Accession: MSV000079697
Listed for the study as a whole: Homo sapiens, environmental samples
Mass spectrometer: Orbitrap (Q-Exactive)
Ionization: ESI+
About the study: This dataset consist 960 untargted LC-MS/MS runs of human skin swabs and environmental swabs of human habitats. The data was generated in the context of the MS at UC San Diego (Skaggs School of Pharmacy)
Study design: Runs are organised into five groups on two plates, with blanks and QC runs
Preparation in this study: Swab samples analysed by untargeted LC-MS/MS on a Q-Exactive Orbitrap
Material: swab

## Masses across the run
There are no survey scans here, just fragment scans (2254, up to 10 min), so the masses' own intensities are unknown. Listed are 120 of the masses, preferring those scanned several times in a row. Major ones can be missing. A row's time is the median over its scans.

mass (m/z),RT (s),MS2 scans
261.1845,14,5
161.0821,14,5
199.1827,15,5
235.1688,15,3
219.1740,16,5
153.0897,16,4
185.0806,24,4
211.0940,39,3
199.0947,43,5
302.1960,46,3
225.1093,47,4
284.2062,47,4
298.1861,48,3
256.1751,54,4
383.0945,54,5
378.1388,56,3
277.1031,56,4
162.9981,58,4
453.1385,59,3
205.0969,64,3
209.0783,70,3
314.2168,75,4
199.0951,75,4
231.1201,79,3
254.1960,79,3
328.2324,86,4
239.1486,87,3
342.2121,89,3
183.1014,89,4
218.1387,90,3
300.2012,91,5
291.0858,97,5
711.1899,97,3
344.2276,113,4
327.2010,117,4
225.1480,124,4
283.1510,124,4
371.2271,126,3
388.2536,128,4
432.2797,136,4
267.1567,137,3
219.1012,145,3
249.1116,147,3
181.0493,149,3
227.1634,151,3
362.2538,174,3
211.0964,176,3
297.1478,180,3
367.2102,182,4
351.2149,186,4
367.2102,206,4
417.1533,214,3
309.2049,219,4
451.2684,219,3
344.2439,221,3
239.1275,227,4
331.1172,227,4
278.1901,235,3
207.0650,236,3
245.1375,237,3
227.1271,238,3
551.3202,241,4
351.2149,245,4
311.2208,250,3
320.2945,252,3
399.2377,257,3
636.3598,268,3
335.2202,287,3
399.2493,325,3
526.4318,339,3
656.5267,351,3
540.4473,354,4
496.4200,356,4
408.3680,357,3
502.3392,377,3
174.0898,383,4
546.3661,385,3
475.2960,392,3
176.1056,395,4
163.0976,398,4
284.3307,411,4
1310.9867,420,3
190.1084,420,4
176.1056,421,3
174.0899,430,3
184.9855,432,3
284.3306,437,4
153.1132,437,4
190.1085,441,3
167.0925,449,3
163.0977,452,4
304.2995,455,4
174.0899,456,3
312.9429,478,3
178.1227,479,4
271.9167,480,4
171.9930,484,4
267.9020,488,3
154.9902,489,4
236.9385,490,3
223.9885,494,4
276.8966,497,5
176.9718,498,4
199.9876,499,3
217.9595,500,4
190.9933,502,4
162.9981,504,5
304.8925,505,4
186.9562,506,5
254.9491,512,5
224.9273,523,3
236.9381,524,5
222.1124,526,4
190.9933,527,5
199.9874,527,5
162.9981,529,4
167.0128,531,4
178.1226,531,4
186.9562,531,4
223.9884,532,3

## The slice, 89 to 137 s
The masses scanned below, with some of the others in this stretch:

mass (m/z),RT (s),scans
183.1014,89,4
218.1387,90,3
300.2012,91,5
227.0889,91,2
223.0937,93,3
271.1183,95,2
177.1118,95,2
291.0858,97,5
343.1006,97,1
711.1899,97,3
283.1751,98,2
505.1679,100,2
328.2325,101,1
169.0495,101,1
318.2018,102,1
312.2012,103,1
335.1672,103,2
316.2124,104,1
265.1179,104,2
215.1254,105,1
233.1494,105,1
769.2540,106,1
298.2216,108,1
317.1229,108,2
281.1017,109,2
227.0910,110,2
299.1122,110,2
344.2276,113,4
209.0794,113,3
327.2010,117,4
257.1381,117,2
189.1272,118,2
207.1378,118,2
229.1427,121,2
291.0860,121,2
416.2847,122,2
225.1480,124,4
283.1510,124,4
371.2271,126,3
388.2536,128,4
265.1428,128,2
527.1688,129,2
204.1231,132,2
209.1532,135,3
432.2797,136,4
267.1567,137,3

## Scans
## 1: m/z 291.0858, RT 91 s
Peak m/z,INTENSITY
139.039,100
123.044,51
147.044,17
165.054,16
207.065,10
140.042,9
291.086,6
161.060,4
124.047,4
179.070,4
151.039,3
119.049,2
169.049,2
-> [M+H]+, C15H14O6, c1c(O)cc(O)c2c1OC(c1ccc(O)c(O)c1)C(O)C2, epicatechin [level 2] Ambiguous: 3`,4,4`,5,7-Pentahydroxyflavan (Oc1cc(O)c2c(c1)OC(c1ccc(O)c(O)c1)CC2O) fits too. Belongs to Flavonoids.
Assigned peaks:
  119.049: C8H7O+
  123.044: C7H7O2+
  139.039: C7H7O3+
  147.044: C9H7O2+
  151.039: C8H7O3+
  161.060: C10H9O2+
  165.054: C9H9O3+
  169.049: C8H9O4+
  179.070: C10H11O3+
  207.065: C11H11O4+ (loss of C4H4O2)
  291.086: C15H15O6+ precursor

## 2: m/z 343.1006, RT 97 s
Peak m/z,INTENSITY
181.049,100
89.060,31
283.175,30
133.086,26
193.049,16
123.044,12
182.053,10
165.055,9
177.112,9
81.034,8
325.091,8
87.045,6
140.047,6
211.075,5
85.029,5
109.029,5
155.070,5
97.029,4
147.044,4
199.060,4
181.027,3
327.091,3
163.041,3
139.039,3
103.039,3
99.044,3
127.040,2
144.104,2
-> The ion is C15H19O9+.
Assigned peaks:
  81.034: C5H5O+
  85.029: C4H5O2+
  87.045: C4H7O2+
  89.060: C4H9O2+
  97.029: C5H5O2+
  109.029: C6H5O2+
  123.044: C7H7O2+
  147.044: C9H7O2+
  155.070: C8H11O3+
  165.055: C9H9O3+
  181.049: C9H9O4+
  193.049: C10H9O4+
  211.075: C14H11O2+
  325.091: C15H17O8+ (loss of H2O)

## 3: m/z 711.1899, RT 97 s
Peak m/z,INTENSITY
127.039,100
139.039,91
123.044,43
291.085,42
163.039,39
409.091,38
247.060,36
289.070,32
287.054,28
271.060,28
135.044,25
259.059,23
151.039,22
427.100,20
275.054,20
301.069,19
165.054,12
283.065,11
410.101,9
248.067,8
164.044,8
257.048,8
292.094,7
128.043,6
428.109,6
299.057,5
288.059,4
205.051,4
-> Likely formula C35H34O16 ([M+H]+, ion C35H35O16+). Likely class: Flavonoids.
Assigned peaks:
  123.044: C7H7O2+
  127.039: C6H7O3+
  135.044: C8H7O2+
  139.039: C7H7O3+
  151.039: C8H7O3+
  163.039: C9H7O3+
  165.054: C9H9O3+
  247.060: C13H11O5+
  259.059: C14H11O5+
  271.060: C15H11O5+
  275.054: C14H11O6+
  287.054: C15H11O6+
  289.070: C15H13O6+
  291.085: C15H15O6+
  301.069: C16H13O6+
  409.091: C22H17O8+
Structure candidates for C35H34O16 [M+H]+, most likely first:
  Oc1cc(O)c2c(c1)OC(c1ccc(O)c(O)c1)C(OC1OCC(O)C(O)C1O)C2c1c(O)cc(O)c2c1OC(c1ccc(O)c(O)c1)C(O)C2 (in silico): 16%
  Oc1cc(O)c2c(c1)OC(c1ccc(O)c(O)c1)C(O)C2c1c(OC2OCC(O)C(O)C2O)cc(O)c2c1OC(c1ccc(O)c(O)c1)C(O)C2: 6%
  other: 78%

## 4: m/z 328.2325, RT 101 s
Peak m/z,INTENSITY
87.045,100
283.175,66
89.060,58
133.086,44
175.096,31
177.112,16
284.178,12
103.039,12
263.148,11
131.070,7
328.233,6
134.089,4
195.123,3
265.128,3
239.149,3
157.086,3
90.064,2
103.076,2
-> Likely formula C14H30O7 ([M+NH4]+, ion C14H34NO7+). Likely class: Organooxygen compounds.
Assigned peaks:
  87.045: C4H7O2+
  89.060: C4H9O2+
  103.039: C4H7O3+
  131.070: C6H11O3+
  175.096: C8H15O4+
  177.112: C8H17O4+
  283.175: C12H27O7+ (loss of C2H7N)
  328.233: C14H34NO7+ precursor

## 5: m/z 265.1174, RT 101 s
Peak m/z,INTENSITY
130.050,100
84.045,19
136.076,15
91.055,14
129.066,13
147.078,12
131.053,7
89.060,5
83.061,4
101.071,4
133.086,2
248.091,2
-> C13H16N2O4, seen as [M+H]+. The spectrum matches Phenylacetylglutamine, NC(=O)CCC(NC(=O)Cc1ccccc1)C(=O)O (MSI level 2). Compound class: Organic acids and derivatives / Carboxylic acids and derivatives.
Assigned peaks:
  83.061: C4H7N2+
  84.045: C4H6NO+
  91.055: C7H7+ benzyl/tropylium
  101.071: C4H9N2O+
  129.066: C5H9N2O2+
  130.050: C5H8NO3+ from *C(CCC(N)=O)C(=O)O
  136.076: C8H10NO+ from *NC(=O)Cc1ccccc1
  248.091: C13H14NO4+ (loss of NH3)

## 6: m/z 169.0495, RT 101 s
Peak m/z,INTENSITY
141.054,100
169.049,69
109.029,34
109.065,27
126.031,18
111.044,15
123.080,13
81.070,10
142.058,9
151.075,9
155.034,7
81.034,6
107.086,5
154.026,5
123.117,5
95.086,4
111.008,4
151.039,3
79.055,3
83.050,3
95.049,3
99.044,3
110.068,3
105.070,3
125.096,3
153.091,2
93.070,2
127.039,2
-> The ion is C8H9O4+.
Assigned peaks:
  81.034: C5H5O+ (loss of C3H4O3)
  81.070: C6H9+ (loss of C2O4)
  109.029: C6H5O2+ (loss of C2H4O2)
  111.008: C5H3O3+ (loss of C3H6O)
  111.044: C6H7O2+ (loss of C2H2O2)
  126.031: C6H6O3+•
  141.054: C7H9O3+ (loss of CO)
  155.034: C7H7O4+ (loss of CH2)
  169.049: C8H9O4+ precursor

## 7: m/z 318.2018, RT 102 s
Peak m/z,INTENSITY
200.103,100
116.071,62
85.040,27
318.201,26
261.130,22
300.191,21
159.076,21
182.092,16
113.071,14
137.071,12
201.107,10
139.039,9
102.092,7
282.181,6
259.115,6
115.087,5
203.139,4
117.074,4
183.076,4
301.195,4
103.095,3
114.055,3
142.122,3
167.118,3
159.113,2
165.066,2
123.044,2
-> Best ion formula, uncertain: C14H28N3O5+.
Assigned peaks:
  85.040: C3H5N2O+
  102.092: C5H12NO+
  113.071: C5H9N2O+
  115.087: C5H11N2O+
  116.071: C5H10NO2+
  137.071: C7H9N2O+
  139.039: C7H7O3+
  159.076: C6H11N2O3+
  200.103: C8H14N3O3+
  203.139: C9H19N2O3+
  282.181: C14H24N3O3+ (loss of 2 H2O)
  300.191: C14H26N3O4+ (loss of H2O)
  318.201: C14H28N3O5+ precursor

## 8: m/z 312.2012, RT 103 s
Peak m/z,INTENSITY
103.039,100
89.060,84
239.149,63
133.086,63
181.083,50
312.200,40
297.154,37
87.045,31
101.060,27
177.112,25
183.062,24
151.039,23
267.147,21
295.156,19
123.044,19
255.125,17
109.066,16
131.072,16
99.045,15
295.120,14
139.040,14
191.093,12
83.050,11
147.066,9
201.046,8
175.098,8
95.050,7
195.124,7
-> Likely formula C13H26O7 ([M+NH4]+, ion C13H30NO7+).
Assigned peaks:
  83.050: C5H7O+
  87.045: C4H7O2+
  89.060: C4H9O2+
  95.050: C6H7O+
  101.060: C5H9O2+
  103.039: C4H7O3+
  123.044: C7H7O2+
  147.066: C6H11O4+
  151.039: C8H7O3+
  177.112: C8H17O4+
  239.149: C10H23O6+ (loss of C3H7NO)
  312.200: C13H30NO7+ precursor

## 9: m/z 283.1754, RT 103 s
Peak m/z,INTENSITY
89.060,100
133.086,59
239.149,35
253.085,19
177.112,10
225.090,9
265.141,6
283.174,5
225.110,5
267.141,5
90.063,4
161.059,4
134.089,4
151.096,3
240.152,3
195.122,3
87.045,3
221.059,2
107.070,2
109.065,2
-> C12H26O7, [M+H]+: Hexaethylene glycol or an isomer (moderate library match). OCCOCCOCCOCCOCCOCCO. Belongs to Organooxygen compounds.
Assigned peaks:
  87.045: C4H7O2+
  89.060: C4H9O2+
  151.096: C6H15O4+
  177.112: C8H17O4+
  195.122: C8H19O5+ (loss of C4H8O2)
  239.149: C10H23O6+ (loss of C2H4O)
  283.174: C12H27O7+ precursor

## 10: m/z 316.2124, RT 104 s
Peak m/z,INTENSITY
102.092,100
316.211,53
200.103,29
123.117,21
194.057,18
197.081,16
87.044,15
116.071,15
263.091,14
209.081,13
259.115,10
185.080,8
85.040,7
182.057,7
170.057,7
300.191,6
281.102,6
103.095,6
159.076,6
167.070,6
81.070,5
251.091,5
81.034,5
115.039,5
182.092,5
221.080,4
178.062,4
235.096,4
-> Likely formula C16H29NO5 ([M+H]+, ion C16H30NO5+).
Assigned peaks:
  81.034: C5H5O+
  81.070: C6H9+
  87.044: C4H7O2+
  102.092: C5H12NO+
  115.039: C5H7O3+
  116.071: C5H10NO2+
  123.117: C9H15+
  167.070: C9H11O3+
  185.080: C9H13O4+
  316.211: C16H30NO5+ precursor
Structure candidates for C16H29NO5 [M+H]+, most likely first:
  COC(=O)CCC(=O)OCCN1C(C)(C)CC(O)CC1(C)C: 13%
  other: 87%

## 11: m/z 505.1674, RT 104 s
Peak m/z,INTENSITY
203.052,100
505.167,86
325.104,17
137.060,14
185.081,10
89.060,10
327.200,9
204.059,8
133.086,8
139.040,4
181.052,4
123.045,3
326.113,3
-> C23H30O11, [M+Na]+: Hovetrichoside A or an isomer (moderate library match). COc1cc(C(CO)C(OC2OC(CO)C(O)C(O)C2O)c2ccc(O)c(OC)c2)ccc1O. Compound class: Phenylpropanoids and polyketides / Stilbenes.
Assigned peaks:
  137.060: C8H9O2+
  203.052: C6H12NaO6+
  325.104: C17H18NaO5+
  505.167: C23H30NaO11+ precursor

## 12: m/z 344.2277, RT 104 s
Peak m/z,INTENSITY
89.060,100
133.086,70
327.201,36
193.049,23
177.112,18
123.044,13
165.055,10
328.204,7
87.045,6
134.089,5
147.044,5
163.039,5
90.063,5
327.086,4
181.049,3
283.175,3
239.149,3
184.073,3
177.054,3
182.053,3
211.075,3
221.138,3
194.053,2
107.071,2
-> Likely heptaethylene glycol, OCCOCCOCCOCCOCCOCCOCCO (C14H30O8, [M+NH4]+).
Assigned peaks:
  87.045: C4H7O2+
  89.060: C4H9O2+ from *CCOCCO
  123.044: C7H7O2+
  147.044: C9H7O2+
  165.055: C9H9O3+
  177.112: C8H17O4+ from *CCOCCOCCOCCO
  327.201: C14H31O8+ (loss of NH3)
Structure candidates for C14H30O8 [M+NH4]+, most likely first:
  heptaethylene glycol, OCCOCCOCCOCCOCCOCCOCCO: 80%
  other: 20%

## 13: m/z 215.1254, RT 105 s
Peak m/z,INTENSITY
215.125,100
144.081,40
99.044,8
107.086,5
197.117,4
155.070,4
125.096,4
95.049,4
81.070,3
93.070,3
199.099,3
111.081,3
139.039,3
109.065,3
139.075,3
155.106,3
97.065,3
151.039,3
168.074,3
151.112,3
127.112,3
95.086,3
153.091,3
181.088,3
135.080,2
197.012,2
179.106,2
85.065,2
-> The ion is C7H15N6O2+. May be an in-source fragment.

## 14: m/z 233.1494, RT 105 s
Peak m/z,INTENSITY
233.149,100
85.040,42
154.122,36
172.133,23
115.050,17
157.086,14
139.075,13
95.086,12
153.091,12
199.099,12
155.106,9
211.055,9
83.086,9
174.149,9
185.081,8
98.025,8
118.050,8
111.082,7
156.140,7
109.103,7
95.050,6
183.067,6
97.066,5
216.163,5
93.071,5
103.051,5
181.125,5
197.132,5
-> Likely formula C10H20N2O4 ([M+H]+, ion C10H21N2O4+).
Assigned peaks:
  83.086: C6H11+
  85.040: C3H5N2O+
  95.086: C7H11+
  115.050: C4H7N2O2+
  118.050: C4H8NO3+
  139.075: C8H11O2+
  153.091: C9H13O2+
  154.122: C9H16NO+ (loss of CH5NO3)
  155.106: C9H15O2+ (loss of CH6N2O2)
  157.086: C8H13O3+ (loss of C2H8N2O)
  172.133: C9H18NO2+ (loss of CH3NO2)
  174.149: C9H20NO2+ (loss of CHNO2)
  233.149: C10H21N2O4+ precursor

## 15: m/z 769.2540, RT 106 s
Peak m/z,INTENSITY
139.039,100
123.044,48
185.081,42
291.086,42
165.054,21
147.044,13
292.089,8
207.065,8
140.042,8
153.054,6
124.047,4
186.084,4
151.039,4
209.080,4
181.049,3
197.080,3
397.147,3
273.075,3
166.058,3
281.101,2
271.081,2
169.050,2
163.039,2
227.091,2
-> Best ion formula, uncertain: C35H45O19+.
Assigned peaks:
  123.044: C7H7O2+
  139.039: C7H7O3+
  147.044: C9H7O2+
  151.039: C8H7O3+
  153.054: C8H9O3+
  165.054: C9H9O3+
  185.081: C9H13O4+
  207.065: C11H11O4+
  291.086: C15H15O6+

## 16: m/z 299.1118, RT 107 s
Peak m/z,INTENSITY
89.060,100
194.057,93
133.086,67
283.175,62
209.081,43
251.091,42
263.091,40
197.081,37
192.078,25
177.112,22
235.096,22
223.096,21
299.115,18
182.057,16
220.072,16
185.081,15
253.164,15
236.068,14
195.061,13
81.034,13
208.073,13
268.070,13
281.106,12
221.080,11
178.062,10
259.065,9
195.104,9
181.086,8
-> Likely formula C14H18O7 ([M+H]+, ion C14H19O7+).
Assigned peaks:
  81.034: C5H5O+
  89.060: C4H9O2+
  178.062: C10H10O3+•
  181.086: C10H13O3+
  182.057: C9H10O4+•
  185.081: C9H13O4+
  192.078: C11H12O3+•
  194.057: C10H10O4+•
  197.081: C10H13O4+
  208.073: C11H12O4+•
  209.081: C11H13O4+ (loss of C3H6O3)
  220.072: C12H12O4+•
  221.080: C12H13O4+ (loss of C2H6O3)
  223.096: C12H15O4+ (loss of C2H4O3)
  235.096: C13H15O4+ (loss of CH2O2 + H2O)
  236.068: C12H12O5+•
  251.091: C13H15O5+ (loss of CH4O2)
  263.091: C14H15O5+ (loss of 2 H2O)
  299.115: C14H19O7+ precursor

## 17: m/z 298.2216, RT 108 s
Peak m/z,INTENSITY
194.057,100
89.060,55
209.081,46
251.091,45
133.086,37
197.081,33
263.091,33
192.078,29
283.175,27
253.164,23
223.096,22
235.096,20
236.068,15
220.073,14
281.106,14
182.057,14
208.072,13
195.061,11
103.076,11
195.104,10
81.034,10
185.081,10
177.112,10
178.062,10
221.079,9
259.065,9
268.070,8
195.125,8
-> The ion is C13H32NO6+. This scan alone may not settle the call. Some main peaks are unassigned, so the spectrum may be mixed.

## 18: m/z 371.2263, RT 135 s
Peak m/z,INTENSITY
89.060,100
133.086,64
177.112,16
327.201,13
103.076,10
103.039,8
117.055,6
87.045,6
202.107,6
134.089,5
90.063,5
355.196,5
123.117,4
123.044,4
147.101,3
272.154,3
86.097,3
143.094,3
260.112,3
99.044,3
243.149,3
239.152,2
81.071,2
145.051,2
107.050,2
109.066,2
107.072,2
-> The ion is C16H35O9+. Likely class: Organooxygen compounds.
Assigned peaks:
  87.045: C4H7O2+
  89.060: C4H9O2+
  103.039: C4H7O3+
  103.076: C5H11O2+
  117.055: C5H9O3+
  177.112: C8H17O4+
  327.201: C14H31O8+ (loss of C2H4O)
  355.196: C15H31O9+ (loss of CH4)

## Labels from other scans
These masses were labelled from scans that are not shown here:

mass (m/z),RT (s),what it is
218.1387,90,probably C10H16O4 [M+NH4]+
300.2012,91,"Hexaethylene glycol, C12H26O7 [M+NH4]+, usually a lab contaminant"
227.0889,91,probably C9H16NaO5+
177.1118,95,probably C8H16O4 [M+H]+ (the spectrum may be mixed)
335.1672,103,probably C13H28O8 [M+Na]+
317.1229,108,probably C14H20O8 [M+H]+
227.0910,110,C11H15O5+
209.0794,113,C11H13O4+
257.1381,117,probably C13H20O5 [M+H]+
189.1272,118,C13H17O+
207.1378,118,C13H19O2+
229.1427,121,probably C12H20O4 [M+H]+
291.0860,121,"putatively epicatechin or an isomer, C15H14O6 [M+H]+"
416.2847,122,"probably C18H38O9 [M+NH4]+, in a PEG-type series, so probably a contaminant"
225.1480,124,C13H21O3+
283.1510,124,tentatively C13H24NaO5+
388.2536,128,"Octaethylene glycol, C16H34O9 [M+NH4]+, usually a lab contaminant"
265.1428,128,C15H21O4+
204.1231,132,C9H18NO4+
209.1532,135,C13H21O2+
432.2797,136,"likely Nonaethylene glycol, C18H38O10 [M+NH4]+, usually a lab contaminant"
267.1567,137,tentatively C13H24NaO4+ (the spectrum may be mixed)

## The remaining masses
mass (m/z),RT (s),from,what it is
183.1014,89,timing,probably [M+H-H2O]+ of the molecule that gives 218.1387 (C10H16O4)
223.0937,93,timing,probably [M+Na]+ of the molecule that gives 218.1387 (C10H16O4)
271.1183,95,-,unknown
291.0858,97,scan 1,"putatively epicatechin or an isomer, C15H14O6 [M+H]+"
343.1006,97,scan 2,C15H19O9+
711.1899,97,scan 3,probably C35H34O16 [M+H]+
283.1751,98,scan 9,"tentatively Hexaethylene glycol or an isomer, C12H26O7 [M+H]+, usually a lab contaminant"
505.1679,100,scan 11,"tentatively Hovetrichoside A or an isomer, C23H30O11 [M+Na]+"
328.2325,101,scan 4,"probably C14H30O7 [M+NH4]+, in a PEG-type series, so probably a contaminant"
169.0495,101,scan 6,C8H9O4+
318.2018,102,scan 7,tentatively C14H28N3O5+
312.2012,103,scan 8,probably C13H26O7 [M+NH4]+
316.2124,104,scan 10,probably C16H29NO5 [M+H]+
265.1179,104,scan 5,"putatively Phenylacetylglutamine, C13H16N2O4 [M+H]+"
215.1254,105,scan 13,probably C7H15N6O2+
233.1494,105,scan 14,probably C10H20N2O4 [M+H]+
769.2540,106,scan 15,tentatively C35H45O19+
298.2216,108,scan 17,probably C13H32NO6+ (the spectrum may be mixed)
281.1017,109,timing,probably [M+H-2H2O]+ of the molecule that gives 317.1229 (C14H20O8)
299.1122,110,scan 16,probably C14H18O7 [M+H]+
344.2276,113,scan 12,"likely heptaethylene glycol, C14H30O8 [M+NH4]+, usually a lab contaminant"
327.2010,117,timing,"probably [M+H]+ of the molecule that gives 344.2276 (likely heptaethylene glycol), usually a lab contaminant"
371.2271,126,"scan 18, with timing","probably [M+H]+ of the molecule that gives 388.2536 (Octaethylene glycol), usually a lab contaminant"
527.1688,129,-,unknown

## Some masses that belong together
- At 90 s, 3 masses probably come from one molecule, C10H16O4: 218.1387 [M+NH4]+, 223.0937 [M+Na]+ and 183.1014 [M+H-H2O]+.
- At 108 s, 2 masses probably come from one molecule, C14H20O8: 317.1229 [M+H]+ and 281.1017 [M+H-2H2O]+.
- At 113 s, 2 masses probably come from one molecule, likely heptaethylene glycol (C14H30O8), usually a lab contaminant: 344.2276 [M+NH4]+ and 327.2010 [M+H]+.
- At 128 s, 2 masses probably come from one molecule, Octaethylene glycol (C16H34O9), usually a lab contaminant: 388.2536 [M+NH4]+ and 371.2271 [M+H]+.